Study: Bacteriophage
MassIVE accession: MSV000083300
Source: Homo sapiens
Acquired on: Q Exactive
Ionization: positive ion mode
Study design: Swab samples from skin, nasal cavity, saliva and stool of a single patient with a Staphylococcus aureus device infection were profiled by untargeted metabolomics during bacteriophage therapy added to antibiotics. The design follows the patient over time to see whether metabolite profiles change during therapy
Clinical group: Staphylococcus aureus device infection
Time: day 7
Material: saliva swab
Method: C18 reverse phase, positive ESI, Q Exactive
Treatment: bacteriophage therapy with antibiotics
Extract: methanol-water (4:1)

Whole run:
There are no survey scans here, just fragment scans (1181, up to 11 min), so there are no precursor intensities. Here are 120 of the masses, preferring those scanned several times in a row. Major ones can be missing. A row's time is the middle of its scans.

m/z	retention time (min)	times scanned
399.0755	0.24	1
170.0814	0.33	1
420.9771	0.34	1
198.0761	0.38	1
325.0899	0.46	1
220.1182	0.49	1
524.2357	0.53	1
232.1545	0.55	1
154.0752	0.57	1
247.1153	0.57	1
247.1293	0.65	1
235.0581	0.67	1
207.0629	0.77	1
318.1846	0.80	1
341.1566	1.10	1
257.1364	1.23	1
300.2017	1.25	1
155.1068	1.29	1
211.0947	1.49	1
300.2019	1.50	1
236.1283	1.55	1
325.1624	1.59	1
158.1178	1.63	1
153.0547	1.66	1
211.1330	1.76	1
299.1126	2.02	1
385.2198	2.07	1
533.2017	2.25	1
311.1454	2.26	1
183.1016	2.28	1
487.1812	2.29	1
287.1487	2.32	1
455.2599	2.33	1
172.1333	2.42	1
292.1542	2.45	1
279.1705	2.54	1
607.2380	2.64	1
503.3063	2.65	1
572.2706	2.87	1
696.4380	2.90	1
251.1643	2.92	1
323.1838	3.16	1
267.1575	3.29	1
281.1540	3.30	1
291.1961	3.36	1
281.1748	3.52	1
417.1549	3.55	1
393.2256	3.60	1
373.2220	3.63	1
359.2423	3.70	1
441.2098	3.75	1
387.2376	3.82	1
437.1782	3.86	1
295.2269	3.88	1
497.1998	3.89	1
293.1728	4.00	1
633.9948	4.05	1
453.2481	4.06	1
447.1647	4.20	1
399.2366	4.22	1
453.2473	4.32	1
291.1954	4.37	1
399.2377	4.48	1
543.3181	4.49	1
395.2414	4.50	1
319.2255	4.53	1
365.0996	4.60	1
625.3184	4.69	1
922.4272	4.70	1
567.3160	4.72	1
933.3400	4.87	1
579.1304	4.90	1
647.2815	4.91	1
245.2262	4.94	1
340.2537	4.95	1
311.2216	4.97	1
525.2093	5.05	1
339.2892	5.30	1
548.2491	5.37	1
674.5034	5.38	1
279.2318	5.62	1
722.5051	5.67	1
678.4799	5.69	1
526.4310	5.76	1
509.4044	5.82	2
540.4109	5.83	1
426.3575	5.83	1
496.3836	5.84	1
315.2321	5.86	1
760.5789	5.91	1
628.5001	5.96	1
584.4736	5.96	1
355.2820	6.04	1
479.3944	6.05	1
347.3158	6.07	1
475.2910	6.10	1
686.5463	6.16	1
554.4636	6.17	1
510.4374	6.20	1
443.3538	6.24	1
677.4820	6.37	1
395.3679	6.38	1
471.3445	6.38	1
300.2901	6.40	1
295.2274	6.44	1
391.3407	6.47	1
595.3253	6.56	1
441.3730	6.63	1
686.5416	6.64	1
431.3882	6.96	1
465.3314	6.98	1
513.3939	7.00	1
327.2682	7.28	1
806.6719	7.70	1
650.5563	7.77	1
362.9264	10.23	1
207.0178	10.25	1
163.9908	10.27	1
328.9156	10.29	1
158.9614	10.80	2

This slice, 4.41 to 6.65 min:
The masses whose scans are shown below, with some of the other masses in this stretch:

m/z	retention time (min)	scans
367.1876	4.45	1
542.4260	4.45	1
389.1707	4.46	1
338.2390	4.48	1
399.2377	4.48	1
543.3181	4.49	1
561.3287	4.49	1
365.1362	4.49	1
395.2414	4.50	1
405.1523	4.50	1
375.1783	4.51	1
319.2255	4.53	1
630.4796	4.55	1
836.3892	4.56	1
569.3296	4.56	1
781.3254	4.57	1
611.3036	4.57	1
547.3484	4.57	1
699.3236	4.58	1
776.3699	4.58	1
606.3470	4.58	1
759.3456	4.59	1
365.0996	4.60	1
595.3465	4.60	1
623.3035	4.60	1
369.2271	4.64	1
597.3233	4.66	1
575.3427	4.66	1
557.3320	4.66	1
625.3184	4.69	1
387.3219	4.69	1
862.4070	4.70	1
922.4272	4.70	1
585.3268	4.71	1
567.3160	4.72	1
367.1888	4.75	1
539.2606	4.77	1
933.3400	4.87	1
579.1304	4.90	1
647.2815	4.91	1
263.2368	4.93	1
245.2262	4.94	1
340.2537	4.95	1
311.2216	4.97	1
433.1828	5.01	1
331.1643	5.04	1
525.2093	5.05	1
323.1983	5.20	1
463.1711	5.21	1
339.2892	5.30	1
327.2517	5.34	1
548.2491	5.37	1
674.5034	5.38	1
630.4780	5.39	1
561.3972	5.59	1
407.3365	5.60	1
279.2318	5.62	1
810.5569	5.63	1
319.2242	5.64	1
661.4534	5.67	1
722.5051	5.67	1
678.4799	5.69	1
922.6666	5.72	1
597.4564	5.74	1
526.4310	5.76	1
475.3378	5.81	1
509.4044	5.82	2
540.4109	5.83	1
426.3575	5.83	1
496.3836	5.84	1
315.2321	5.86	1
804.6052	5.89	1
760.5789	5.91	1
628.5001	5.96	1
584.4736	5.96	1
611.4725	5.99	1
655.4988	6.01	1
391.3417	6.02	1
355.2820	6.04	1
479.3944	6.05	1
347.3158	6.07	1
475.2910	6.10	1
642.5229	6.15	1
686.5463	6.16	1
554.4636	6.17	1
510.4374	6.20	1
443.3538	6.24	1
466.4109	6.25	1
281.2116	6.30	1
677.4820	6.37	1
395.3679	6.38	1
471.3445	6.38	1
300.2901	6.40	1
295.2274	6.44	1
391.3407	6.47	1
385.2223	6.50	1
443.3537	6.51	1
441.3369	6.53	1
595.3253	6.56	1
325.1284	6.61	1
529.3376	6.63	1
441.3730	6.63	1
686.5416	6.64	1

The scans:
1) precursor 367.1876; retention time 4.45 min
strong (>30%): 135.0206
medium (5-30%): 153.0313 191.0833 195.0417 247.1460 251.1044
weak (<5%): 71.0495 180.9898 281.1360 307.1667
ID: Ranked ion formulas (unconfirmed): C16H32O7P+, score 0.45; C21H28NaO4+, score 0.12.

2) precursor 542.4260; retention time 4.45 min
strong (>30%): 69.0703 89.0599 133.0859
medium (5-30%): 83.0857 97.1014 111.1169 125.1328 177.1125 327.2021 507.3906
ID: Likely formula C27H56O9 ([M+NH4]+, ion C27H60NO9+). Likely class: Organooxygen compounds.
Structure candidates for C27H56O9 [M+NH4]+, most likely first: CCCCCCCCCCCC(O)COCCOCCOCCOCCOCCOCCOCCO (in silico) (0.09); CCCCCCCCCCCCOCOCCOCCOCCOCCOCCOCCOCCO (0.05); something else (0.86)
Peak assignments: 507.3906: C27H55O8+ (loss of H2O + NH3); 327.2021: C14H31O8+; 177.1125: C8H17O4+; 133.0859: C6H13O3+; 125.1328: C9H17+; 111.1169: C8H15+; 97.1014: C7H13+; 89.0599: C4H9O2+; 83.0857: C6H11+; 69.0703: C5H9+

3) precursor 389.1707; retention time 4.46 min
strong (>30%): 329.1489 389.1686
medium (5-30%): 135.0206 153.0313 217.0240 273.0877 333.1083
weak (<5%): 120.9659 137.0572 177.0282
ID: Likely formula C16H31O7P ([M+Na]+, ion C16H31NaO7P+).
Peak assignments: 389.1686: C16H31NaO7P+ precursor; 333.1083: C12H23NaO7P+ (loss of C4H8); 329.1489: C14H27NaO5P+ (loss of C2H4O2); 217.0240: C6H11NaO5P+; 177.0282: C4H11NaO4P+; 137.0572: C6H10NaO2+

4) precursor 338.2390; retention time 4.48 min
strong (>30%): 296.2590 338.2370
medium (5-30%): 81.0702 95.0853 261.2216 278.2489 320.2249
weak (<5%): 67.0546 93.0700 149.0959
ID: Low-mass fragments fit 95.0853 C7H11+, 93.0700 C7H9+, 81.0702 C6H9+, 67.0546 C5H7+.

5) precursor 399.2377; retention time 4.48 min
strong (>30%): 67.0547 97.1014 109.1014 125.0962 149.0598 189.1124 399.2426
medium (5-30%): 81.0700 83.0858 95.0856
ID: Ion formula C21H35O7+; adduct and structure open. This scan alone may not settle the call.
Peak assignments: 399.2426: C21H35O7+ precursor; 189.1124: C9H17O4+; 149.0598: C9H9O2+; 125.0962: C8H13O+; 109.1014: C8H13+; 97.1014: C7H13+; 95.0856: C7H11+; 83.0858: C6H11+; 81.0700: C6H9+; 67.0547: C5H7+

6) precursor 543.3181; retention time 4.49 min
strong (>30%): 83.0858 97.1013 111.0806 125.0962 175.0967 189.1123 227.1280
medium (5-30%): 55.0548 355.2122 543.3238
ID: Tentative composition C28H47O10+. This scan alone may not settle the call.
Peak assignments: 355.2122: C19H31O6+; 227.1280: C12H19O4+; 189.1123: C9H17O4+; 175.0967: C8H15O4+; 125.0962: C8H13O+; 111.0806: C7H11O+; 97.1013: C7H13+; 83.0858: C6H11+; 55.0548: C4H7+

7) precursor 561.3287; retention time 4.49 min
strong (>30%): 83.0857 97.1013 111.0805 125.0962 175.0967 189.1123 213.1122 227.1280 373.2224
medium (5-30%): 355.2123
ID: Tentative composition C28H49O11+.
Peak assignments: 373.2224: C19H33O7+; 355.2123: C19H31O6+; 227.1280: C12H19O4+; 213.1122: C11H17O4+; 189.1123: C9H17O4+; 175.0967: C8H15O4+; 125.0962: C8H13O+; 111.0805: C7H11O+; 97.1013: C7H13+; 83.0857: C6H11+

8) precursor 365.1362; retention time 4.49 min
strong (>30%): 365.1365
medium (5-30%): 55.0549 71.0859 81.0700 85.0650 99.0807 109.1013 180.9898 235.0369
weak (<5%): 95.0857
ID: Tentative composition C20H22NaO5+. This scan alone may not settle the call.
Peak assignments: 365.1365: C20H22NaO5+ precursor; 235.0369: C13H8NaO3+; 109.1013: C8H13+; 99.0807: C6H11O+; 95.0857: C7H11+; 85.0650: C5H9O+; 81.0700: C6H9+; 71.0859: C5H11+; 55.0549: C4H7+

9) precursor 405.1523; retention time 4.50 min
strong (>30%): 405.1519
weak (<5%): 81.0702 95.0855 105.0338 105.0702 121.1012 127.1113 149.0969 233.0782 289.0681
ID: Tentative composition C19H26NaO8+.
Peak assignments: 405.1519: C19H26NaO8+ precursor; 289.0681: C13H14NaO6+; 233.0782: C11H14NaO4+; 149.0969: C10H13O+; 127.1113: C8H15O+; 121.1012: C9H13+; 105.0702: C8H9+; 105.0338: C7H5O+; 95.0855: C7H11+; 81.0702: C6H9+

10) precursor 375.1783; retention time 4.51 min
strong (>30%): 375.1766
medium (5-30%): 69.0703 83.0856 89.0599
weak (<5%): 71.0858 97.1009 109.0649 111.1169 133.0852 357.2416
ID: Low-mass fragments fit 111.1169 C8H15+, 109.0649 C7H9O+, 97.1009 C7H13+, 89.0599 C4H9O2+, 83.0856 C6H11+, 71.0858 C5H11+, 69.0703 C5H9+.

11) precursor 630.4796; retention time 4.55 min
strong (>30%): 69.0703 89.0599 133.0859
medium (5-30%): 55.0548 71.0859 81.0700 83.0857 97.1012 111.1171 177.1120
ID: Likely formula C31H64O11 ([M+NH4]+, ion C31H68NO11+).
Structure candidates for C31H64O11 [M+NH4]+, most likely first: CCCCCCCCCCCC(O)COCCOCCOCCOCCOCCOCCOCCOCCOCCO (in silico) (0.07); CCCCCCCCCCCOCCOCCOCCOCCOCCOCCOCCOCCOCCOCCO (0.03); something else (0.90)
Peak assignments: 177.1120: C8H17O4+; 133.0859: C6H13O3+; 111.1171: C8H15+; 97.1012: C7H13+; 89.0599: C4H9O2+; 83.0857: C6H11+; 81.0700: C6H9+; 71.0859: C5H11+; 69.0703: C5H9+; 55.0548: C4H7+

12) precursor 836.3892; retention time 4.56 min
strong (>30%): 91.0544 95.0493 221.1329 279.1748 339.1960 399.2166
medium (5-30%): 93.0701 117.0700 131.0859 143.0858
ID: Low-mass fragments fit 143.0858 C11H11+, 131.0859 C10H11+, 117.0700 C9H9+, 95.0493 C6H7O+, 93.0701 C7H9+, 91.0544 C7H7+.

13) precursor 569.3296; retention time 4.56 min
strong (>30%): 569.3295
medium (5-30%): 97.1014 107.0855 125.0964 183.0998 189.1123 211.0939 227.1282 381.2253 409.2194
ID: Tentative composition C28H50NaO10+.
Peak assignments: 569.3295: C28H50NaO10+ precursor; 409.2194: C20H34NaO7+; 381.2253: C19H34NaO6+; 227.1282: C12H19O4+; 211.0939: C9H16NaO4+; 189.1123: C9H17O4+; 183.0998: C8H16NaO3+; 125.0964: C8H13O+; 107.0855: C8H11+; 97.1014: C7H13+

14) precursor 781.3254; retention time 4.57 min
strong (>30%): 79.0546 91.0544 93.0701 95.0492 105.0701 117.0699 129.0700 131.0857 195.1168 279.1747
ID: Likely formula C36H54O17 ([M+Na]+, ion C36H54NaO17+). This ion alone may not settle the call.
Peak assignments: 279.1747: C20H23O+; 195.1168: C15H15+; 131.0857: C10H11+; 129.0700: C10H9+; 117.0699: C9H9+; 105.0701: C8H9+; 95.0492: C6H7O+; 93.0701: C7H9+; 91.0544: C7H7+; 79.0546: C6H7+

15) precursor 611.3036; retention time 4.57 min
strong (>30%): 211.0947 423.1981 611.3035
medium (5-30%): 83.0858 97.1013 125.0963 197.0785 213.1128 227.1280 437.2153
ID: Tentative composition C29H48NaO12+.
Peak assignments: 611.3035: C29H48NaO12+ precursor; 437.2153: C21H34NaO8+; 423.1981: C20H32NaO8+; 227.1280: C12H19O4+; 213.1128: C11H17O4+; 211.0947: C9H16NaO4+; 197.0785: C8H14NaO4+; 125.0963: C8H13O+; 97.1013: C7H13+; 83.0858: C6H11+

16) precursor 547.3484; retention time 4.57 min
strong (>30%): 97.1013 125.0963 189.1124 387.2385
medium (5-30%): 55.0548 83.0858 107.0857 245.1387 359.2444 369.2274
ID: Likely formula C28H50O10 ([M+H]+, ion C28H51O10+).
Peak assignments: 387.2385: C20H35O7+; 369.2274: C20H33O6+; 359.2444: C19H35O6+; 245.1387: C12H21O5+; 189.1124: C9H17O4+; 125.0963: C8H13O+; 107.0857: C8H11+; 97.1013: C7H13+; 83.0858: C6H11+; 55.0548: C4H7+

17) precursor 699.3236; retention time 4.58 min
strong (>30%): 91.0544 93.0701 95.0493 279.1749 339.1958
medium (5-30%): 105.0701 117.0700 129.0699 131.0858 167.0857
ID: Tentative composition C34H51O15+.
Peak assignments: 339.1958: C22H27O3+; 279.1749: C20H23O+; 167.0857: C13H11+; 131.0858: C10H11+; 129.0699: C10H9+; 117.0700: C9H9+; 105.0701: C8H9+; 95.0493: C6H7O+; 93.0701: C7H9+; 91.0544: C7H7+

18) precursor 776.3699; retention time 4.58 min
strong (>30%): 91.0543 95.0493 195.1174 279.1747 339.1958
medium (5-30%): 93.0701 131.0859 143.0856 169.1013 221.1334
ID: Comes out with scan 14, and the two masses fit one molecule, C36H54O17, as [M+Na]+ there and [M+NH4]+ here. The ion is then C36H58NO17+.
Peak assignments: 339.1958: C22H27O3+; 279.1747: C20H23O+; 221.1334: C17H17+; 195.1174: C15H15+; 169.1013: C13H13+; 143.0856: C11H11+; 131.0859: C10H11+; 95.0493: C6H7O+; 93.0701: C7H9+; 91.0543: C7H7+

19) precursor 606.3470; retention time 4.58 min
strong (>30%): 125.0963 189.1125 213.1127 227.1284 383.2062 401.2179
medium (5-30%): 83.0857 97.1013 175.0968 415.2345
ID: Tentative composition C29H52NO12+.
Peak assignments: 415.2345: C21H35O8+; 401.2179: C20H33O8+; 383.2062: C20H31O7+; 227.1284: C12H19O4+; 213.1127: C11H17O4+; 189.1125: C9H17O4+; 175.0968: C8H15O4+; 125.0963: C8H13O+; 97.1013: C7H13+; 83.0857: C6H11+

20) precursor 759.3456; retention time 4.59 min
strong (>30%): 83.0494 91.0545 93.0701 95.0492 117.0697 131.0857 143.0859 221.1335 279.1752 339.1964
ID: Appears at about the same time as scan 14, and the two masses fit one molecule, C36H54O17, as [M+Na]+ there and [M+H]+ here. From this scan alone: Ranked ion formulas (unconfirmed): C36H55O17+, score 0.38. Low-mass fragments fit 143.0859 C11H11+, 131.0857 C10H11+, 117.0697 C9H9+, 95.0492 C6H7O+, 93.0701 C7H9+, 91.0545 C7H7+, 83.0494 C5H7O+.

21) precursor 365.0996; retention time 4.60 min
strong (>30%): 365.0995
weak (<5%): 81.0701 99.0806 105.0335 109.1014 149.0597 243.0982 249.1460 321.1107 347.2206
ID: Tentative composition C19H18NaO6+.
Peak assignments: 365.0995: C19H18NaO6+ precursor; 321.1107: C18H18NaO4+ (loss of CO2); 149.0597: C9H9O2+; 109.1014: C8H13+; 105.0335: C7H5O+; 99.0806: C6H11O+; 81.0701: C6H9+

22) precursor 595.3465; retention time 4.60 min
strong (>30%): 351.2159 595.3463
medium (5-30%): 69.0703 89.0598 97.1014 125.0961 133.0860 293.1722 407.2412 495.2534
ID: Tentative composition C32H51O10+. This scan alone may not settle the call.
Peak assignments: 595.3463: C32H51O10+ precursor; 351.2159: C20H31O5+; 133.0860: C6H13O3+; 125.0961: C8H13O+; 97.1014: C7H13+; 89.0598: C4H9O2+; 69.0703: C5H9+

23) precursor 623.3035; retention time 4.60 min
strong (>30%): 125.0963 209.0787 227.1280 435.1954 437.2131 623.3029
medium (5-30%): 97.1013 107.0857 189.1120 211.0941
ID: Tentative composition C30H48NaO12+.
Peak assignments: 623.3029: C30H48NaO12+ precursor; 437.2131: C21H34NaO8+; 227.1280: C12H19O4+; 211.0941: C9H16NaO4+; 209.0787: C9H14NaO4+; 189.1120: C9H17O4+; 125.0963: C8H13O+; 107.0857: C8H11+; 97.1013: C7H13+

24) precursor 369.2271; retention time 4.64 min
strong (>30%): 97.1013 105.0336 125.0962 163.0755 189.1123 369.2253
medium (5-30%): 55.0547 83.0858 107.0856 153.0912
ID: Ranked ion formulas (unconfirmed): C20H33O6+, score 0.86. If C20H33O6+: assigned ions: 189.1123 C9H17O4+, 163.0755 C10H11O2+, 153.0912 C9H13O2+, 125.0962 C8H13O+, 107.0856 C8H11+, 105.0336 C7H5O+, 97.1013 C7H13+, 83.0858 C6H11+, 55.0547 C4H7+.

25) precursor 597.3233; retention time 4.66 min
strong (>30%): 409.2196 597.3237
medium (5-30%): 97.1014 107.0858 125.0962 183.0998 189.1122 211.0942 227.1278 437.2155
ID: Tentative composition C29H50NaO11+.
Peak assignments: 597.3237: C29H50NaO11+ precursor; 437.2155: C21H34NaO8+; 409.2196: C20H34NaO7+; 227.1278: C12H19O4+; 211.0942: C9H16NaO4+; 189.1122: C9H17O4+; 183.0998: C8H16NaO3+; 125.0962: C8H13O+; 107.0858: C8H11+; 97.1014: C7H13+

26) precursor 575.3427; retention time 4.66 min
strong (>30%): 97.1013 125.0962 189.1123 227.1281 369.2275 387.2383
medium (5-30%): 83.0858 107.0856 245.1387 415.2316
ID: Tentative composition C29H51O11+.
Peak assignments: 415.2316: C21H35O8+; 387.2383: C20H35O7+; 369.2275: C20H33O6+; 245.1387: C12H21O5+; 227.1281: C12H19O4+; 189.1123: C9H17O4+; 125.0962: C8H13O+; 107.0856: C8H11+; 97.1013: C7H13+; 83.0858: C6H11+

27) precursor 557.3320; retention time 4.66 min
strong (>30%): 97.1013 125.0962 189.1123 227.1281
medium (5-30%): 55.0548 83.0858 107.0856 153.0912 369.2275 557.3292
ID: Tentative composition C29H49O10+. This scan alone may not settle the call.
Peak assignments: 557.3292: C29H49O10+ precursor; 369.2275: C20H33O6+; 227.1281: C12H19O4+; 189.1123: C9H17O4+; 153.0912: C9H13O2+; 125.0962: C8H13O+; 107.0856: C8H11+; 97.1013: C7H13+; 83.0858: C6H11+; 55.0548: C4H7+

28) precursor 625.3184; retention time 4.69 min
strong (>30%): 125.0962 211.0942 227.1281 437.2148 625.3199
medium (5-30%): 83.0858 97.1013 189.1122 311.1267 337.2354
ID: Tentative composition C30H50NaO12+.
Peak assignments: 625.3199: C30H50NaO12+ precursor; 437.2148: C21H34NaO8+; 337.2354: C18H34NaO4+; 227.1281: C12H19O4+; 211.0942: C9H16NaO4+; 189.1122: C9H17O4+; 125.0962: C8H13O+; 97.1013: C7H13+; 83.0858: C6H11+

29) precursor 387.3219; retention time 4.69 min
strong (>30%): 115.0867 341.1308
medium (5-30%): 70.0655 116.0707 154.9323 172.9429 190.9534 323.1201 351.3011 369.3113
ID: [M+H]+ of C21H42N2O4; a weak lead is 3-hydroxyhexadecanoyl ornithine, CCCCCCCCCCCCCC(O)CC(=O)NC(CCCN)C(=O)O or something close to it.
Structure candidates for C21H42N2O4 [M+H]+, most likely first: 3-hydroxyhexadecanoyl ornithine, CCCCCCCCCCCCCC(O)CC(=O)NC(CCCN)C(=O)O (0.19); something else (0.81)
Peak assignments: 369.3113: C21H41N2O3+ (loss of H2O); 351.3011: C21H39N2O2+ (loss of 2 H2O); 116.0707: C5H10NO2+; 115.0867: C5H11N2O+; 70.0655: C4H8N+

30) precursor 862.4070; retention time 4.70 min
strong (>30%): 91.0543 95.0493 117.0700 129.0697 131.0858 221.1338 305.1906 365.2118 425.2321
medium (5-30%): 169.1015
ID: Low-mass fragments fit 169.1015 C13H13+, 131.0858 C10H11+, 129.0697 C10H9+, 117.0700 C9H9+, 95.0493 C6H7O+, 91.0543 C7H7+.

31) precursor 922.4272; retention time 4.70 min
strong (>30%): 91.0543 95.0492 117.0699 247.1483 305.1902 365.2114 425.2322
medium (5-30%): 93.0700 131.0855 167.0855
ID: Low-mass fragments fit 131.0855 C10H11+, 117.0699 C9H9+, 95.0492 C6H7O+, 93.0700 C7H9+, 91.0543 C7H7+.

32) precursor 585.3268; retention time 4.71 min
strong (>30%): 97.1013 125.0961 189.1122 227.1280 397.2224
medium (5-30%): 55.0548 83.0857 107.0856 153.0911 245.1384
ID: Tentative composition C30H49O11+.
Peak assignments: 397.2224: C21H33O7+; 245.1384: C12H21O5+; 227.1280: C12H19O4+; 189.1122: C9H17O4+; 153.0911: C9H13O2+; 125.0961: C8H13O+; 107.0856: C8H11+; 97.1013: C7H13+; 83.0857: C6H11+; 55.0548: C4H7+

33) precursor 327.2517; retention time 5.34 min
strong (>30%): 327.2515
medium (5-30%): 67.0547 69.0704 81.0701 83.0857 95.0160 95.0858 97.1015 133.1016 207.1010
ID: Tentative composition C19H35O4+.
Peak assignments: 327.2515: C19H35O4+ precursor; 133.1016: C10H13+; 97.1015: C7H13+; 95.0858: C7H11+; 83.0857: C6H11+; 81.0701: C6H9+; 69.0704: C5H9+; 67.0547: C5H7+

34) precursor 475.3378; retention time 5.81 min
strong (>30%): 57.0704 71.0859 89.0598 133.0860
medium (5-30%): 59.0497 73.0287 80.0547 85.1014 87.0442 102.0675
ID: Ranked ion formulas (unconfirmed): C24H47N2O7+, score 0.40. Low-mass fragments fit 133.0860 C6H13O3+, 89.0598 C4H9O2+, 87.0442 C4H7O2+, 85.1014 C6H13+, 73.0287 C3H5O2+, 71.0859 C5H11+, 59.0497 C3H7O+, 57.0704 C4H9+.

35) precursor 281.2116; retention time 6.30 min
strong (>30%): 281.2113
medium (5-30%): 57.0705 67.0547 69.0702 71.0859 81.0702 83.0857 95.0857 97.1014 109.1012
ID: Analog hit: MG 16:1 | [M+H-H2O]+ | delta -30.0470 | -C2H6. (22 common, 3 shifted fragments) That gives C17H29O3+. The link is tentative.
Peak assignments: 281.2113: C17H29O3+ precursor; 109.1012: C8H13+; 97.1014: C7H13+; 95.0857: C7H11+; 83.0857: C6H11+; 81.0702: C6H9+; 71.0859: C5H11+; 69.0702: C5H9+; 67.0547: C5H7+; 57.0705: C4H9+

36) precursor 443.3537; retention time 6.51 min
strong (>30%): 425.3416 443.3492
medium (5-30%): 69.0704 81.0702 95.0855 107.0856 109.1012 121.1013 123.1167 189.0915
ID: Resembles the [M+H-H2O]+ spectrum of 22R-hydroxycholesterol (LMST01010086) (CC(C)CCC(O)C(C)C1CCC2C3CC=C4CC(O)CCC4(C)C3CCC12C, m/z 385.3465); the precursor differs by +C2H2O2. 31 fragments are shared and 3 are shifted. Ion formula C29H47O3+. The scaffold is a hypothesis.
Peak assignments: 443.3492: C29H47O3+ precursor; 425.3416: C29H45O2+ (loss of H2O); 189.0915: C12H13O2+; 123.1167: C9H15+; 121.1013: C9H13+; 109.1012: C8H13+; 107.0856: C8H11+; 95.0855: C7H11+; 81.0702: C6H9+; 69.0704: C5H9+

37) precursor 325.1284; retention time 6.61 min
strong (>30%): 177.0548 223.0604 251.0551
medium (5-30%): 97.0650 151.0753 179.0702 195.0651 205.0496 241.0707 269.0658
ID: Ion formula C16H21O7+; adduct and structure open.
Peak assignments: 269.0658: C12H13O7+ (loss of C4H8); 251.0551: C12H11O6+ (loss of C4H10O); 241.0707: C11H13O6+ (loss of C5H8O); 223.0604: C11H11O5+; 205.0496: C11H9O4+; 195.0651: C10H11O4+; 179.0702: C10H11O3+; 177.0548: C10H9O3+; 151.0753: C9H11O2+; 97.0650: C6H9O+

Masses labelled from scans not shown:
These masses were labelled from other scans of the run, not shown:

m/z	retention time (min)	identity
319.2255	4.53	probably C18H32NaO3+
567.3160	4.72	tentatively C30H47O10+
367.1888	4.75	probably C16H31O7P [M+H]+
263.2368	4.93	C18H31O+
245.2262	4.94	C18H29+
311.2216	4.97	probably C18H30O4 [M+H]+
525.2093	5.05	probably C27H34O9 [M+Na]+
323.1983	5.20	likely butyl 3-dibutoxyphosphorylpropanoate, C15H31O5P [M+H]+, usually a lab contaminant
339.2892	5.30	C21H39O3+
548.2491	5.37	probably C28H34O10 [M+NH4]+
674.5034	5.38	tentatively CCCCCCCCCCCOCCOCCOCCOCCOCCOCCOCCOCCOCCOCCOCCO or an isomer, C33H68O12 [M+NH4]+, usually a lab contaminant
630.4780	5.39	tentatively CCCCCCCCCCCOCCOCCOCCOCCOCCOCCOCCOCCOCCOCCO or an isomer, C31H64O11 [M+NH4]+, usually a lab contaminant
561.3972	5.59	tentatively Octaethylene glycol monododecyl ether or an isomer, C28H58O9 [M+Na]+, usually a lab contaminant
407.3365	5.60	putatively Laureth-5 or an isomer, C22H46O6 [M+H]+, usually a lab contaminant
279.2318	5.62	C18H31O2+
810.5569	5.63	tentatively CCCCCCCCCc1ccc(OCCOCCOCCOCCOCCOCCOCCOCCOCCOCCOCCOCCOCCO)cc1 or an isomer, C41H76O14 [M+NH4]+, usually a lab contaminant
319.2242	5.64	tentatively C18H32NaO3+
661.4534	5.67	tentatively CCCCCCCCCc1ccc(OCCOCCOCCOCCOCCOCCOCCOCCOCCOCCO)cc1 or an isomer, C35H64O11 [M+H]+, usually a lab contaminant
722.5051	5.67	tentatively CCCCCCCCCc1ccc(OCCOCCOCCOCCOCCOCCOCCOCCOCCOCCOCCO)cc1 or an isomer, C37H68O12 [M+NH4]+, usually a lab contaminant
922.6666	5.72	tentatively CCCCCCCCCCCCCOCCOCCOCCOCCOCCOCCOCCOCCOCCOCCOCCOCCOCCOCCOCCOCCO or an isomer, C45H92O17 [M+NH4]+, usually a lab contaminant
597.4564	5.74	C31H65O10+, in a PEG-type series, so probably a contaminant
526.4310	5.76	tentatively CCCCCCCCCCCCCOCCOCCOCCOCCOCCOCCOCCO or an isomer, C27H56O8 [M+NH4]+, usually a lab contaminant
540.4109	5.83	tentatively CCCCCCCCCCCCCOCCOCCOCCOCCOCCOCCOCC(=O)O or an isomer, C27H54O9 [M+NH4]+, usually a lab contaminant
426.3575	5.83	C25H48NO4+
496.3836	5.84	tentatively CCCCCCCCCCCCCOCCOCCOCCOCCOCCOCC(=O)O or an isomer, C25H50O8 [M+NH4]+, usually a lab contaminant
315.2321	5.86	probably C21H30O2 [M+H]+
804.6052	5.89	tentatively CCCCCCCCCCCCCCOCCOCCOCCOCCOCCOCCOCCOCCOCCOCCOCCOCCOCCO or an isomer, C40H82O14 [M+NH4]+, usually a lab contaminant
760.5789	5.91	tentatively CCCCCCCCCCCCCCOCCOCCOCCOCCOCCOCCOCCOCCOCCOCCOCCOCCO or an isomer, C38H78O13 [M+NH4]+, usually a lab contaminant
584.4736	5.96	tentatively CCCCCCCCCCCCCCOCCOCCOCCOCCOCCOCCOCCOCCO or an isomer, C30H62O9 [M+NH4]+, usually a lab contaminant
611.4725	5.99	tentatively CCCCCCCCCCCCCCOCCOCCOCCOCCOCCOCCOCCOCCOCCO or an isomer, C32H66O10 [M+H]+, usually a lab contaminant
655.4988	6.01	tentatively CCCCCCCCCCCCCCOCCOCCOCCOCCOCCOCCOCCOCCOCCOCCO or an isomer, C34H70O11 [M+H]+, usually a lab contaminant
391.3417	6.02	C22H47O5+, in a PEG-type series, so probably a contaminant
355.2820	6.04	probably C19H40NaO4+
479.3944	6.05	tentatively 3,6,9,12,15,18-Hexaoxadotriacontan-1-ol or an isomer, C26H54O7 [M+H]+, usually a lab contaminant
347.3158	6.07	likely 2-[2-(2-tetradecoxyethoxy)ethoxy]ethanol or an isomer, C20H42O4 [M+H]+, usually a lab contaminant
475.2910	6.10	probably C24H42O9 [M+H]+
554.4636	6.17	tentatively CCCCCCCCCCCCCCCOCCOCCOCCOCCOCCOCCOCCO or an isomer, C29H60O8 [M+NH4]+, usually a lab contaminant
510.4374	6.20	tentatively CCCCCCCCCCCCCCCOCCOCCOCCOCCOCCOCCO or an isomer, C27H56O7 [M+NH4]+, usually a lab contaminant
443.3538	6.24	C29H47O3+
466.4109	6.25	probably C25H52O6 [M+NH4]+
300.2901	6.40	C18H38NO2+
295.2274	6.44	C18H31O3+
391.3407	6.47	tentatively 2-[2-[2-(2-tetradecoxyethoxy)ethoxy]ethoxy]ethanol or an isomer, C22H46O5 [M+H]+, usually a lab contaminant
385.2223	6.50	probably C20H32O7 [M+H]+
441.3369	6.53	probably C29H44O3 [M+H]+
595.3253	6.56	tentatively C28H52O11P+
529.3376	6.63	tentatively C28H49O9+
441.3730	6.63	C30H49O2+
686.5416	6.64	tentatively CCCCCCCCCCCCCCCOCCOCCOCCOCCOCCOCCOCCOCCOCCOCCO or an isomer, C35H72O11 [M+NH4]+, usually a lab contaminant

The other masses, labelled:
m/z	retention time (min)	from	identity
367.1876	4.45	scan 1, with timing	probably [M+H]+ of the molecule that gives 389.1707 (C16H31O7P)
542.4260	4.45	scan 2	probably C27H56O9 [M+NH4]+
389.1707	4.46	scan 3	probably C16H31O7P [M+Na]+
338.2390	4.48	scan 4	unassigned
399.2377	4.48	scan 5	probably C21H35O7+
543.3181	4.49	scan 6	tentatively C28H47O10+
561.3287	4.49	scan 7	tentatively C28H49O11+
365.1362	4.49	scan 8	tentatively C20H22NaO5+
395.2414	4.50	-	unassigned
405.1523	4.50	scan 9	tentatively C19H26NaO8+
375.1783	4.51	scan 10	unassigned
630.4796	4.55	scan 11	probably C31H64O11 [M+NH4]+
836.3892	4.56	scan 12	unassigned
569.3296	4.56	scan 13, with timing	probably [M+Na]+ of the molecule that gives 547.3484 (C28H50O10)
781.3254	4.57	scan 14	probably C36H54O17 [M+Na]+
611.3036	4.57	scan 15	tentatively C29H48NaO12+
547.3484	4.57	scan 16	probably C28H50O10 [M+H]+
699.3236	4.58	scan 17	tentatively C34H51O15+
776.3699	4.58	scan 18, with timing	probably [M+NH4]+ of the molecule that gives 781.3254 (C36H54O17)
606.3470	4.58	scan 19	tentatively C29H52NO12+
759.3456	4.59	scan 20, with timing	probably [M+H]+ of the molecule that gives 781.3254 (C36H54O17)
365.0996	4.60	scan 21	tentatively C19H18NaO6+
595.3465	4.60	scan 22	tentatively C32H51O10+
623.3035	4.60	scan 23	tentatively C30H48NaO12+
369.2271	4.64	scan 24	unassigned
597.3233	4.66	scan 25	tentatively C29H50NaO11+
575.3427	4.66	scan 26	tentatively C29H51O11+
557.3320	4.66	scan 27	tentatively C29H49O10+
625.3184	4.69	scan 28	tentatively C30H50NaO12+
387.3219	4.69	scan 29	tentatively 3-hydroxyhexadecanoyl ornithine or an isomer, C21H42N2O4 [M+H]+
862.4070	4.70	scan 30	unassigned
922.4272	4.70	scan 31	unassigned
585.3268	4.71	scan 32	tentatively C30H49O11+
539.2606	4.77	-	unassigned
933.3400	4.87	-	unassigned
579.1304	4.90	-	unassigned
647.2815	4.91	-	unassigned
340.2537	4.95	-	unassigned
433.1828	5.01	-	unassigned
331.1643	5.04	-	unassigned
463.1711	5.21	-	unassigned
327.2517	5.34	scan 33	tentatively C19H35O4+
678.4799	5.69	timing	probably [M+NH4]+ of the molecule that gives 661.4534 (C35H64O11), usually a lab contaminant
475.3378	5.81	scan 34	unassigned
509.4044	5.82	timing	probably [M+H]+ of the molecule that gives 526.4310 (tentatively CCCCCCCCCCCCCOCCOCCOCCOCCOCCOCCOCCO or an isomer), usually a lab contaminant
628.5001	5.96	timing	probably [M+NH4]+ of the molecule that gives 611.4725 (tentatively CCCCCCCCCCCCCCOCCOCCOCCOCCOCCOCCOCCOCCOCCO or an isomer), usually a lab contaminant
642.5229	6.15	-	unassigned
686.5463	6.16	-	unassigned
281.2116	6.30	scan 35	C17H29O3+
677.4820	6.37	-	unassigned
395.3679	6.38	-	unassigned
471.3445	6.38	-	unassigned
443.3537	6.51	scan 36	C29H47O3+
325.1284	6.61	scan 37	C16H21O7+

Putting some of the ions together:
- At 4.46 min, 2 masses probably come from one molecule, C16H31O7P: 389.1707 [M+Na]+ and 367.1876 [M+H]+.
- At 4.57 min, 3 masses probably come from one molecule, C36H54O17: 781.3254 [M+Na]+, 759.3456 [M+H]+ and 776.3699 [M+NH4]+.
- At 4.57 min, 2 masses probably come from one molecule, C28H50O10: 547.3484 [M+H]+ and 569.3296 [M+Na]+.
- At 5.67 min, 2 masses probably come from one molecule, tentatively CCCCCCCCCc1ccc(OCCOCCOCCOCCOCCOCCOCCOCCOCCOCCO)cc1 or an isomer (C35H64O11), usually a lab contaminant: 661.4534 [M+H]+ and 678.4799 [M+NH4]+.
- At 5.76 min, 2 masses probably come from one molecule, tentatively CCCCCCCCCCCCCOCCOCCOCCOCCOCCOCCOCCO or an isomer (C27H56O8), usually a lab contaminant: 526.4310 [M+NH4]+ and 509.4044 [M+H]+.
- At 5.99 min, 2 masses probably come from one molecule, tentatively CCCCCCCCCCCCCCOCCOCCOCCOCCOCCOCCOCCOCCOCCO or an isomer (C32H66O10), usually a lab contaminant: 611.4725 [M+H]+ and 628.5001 [M+NH4]+.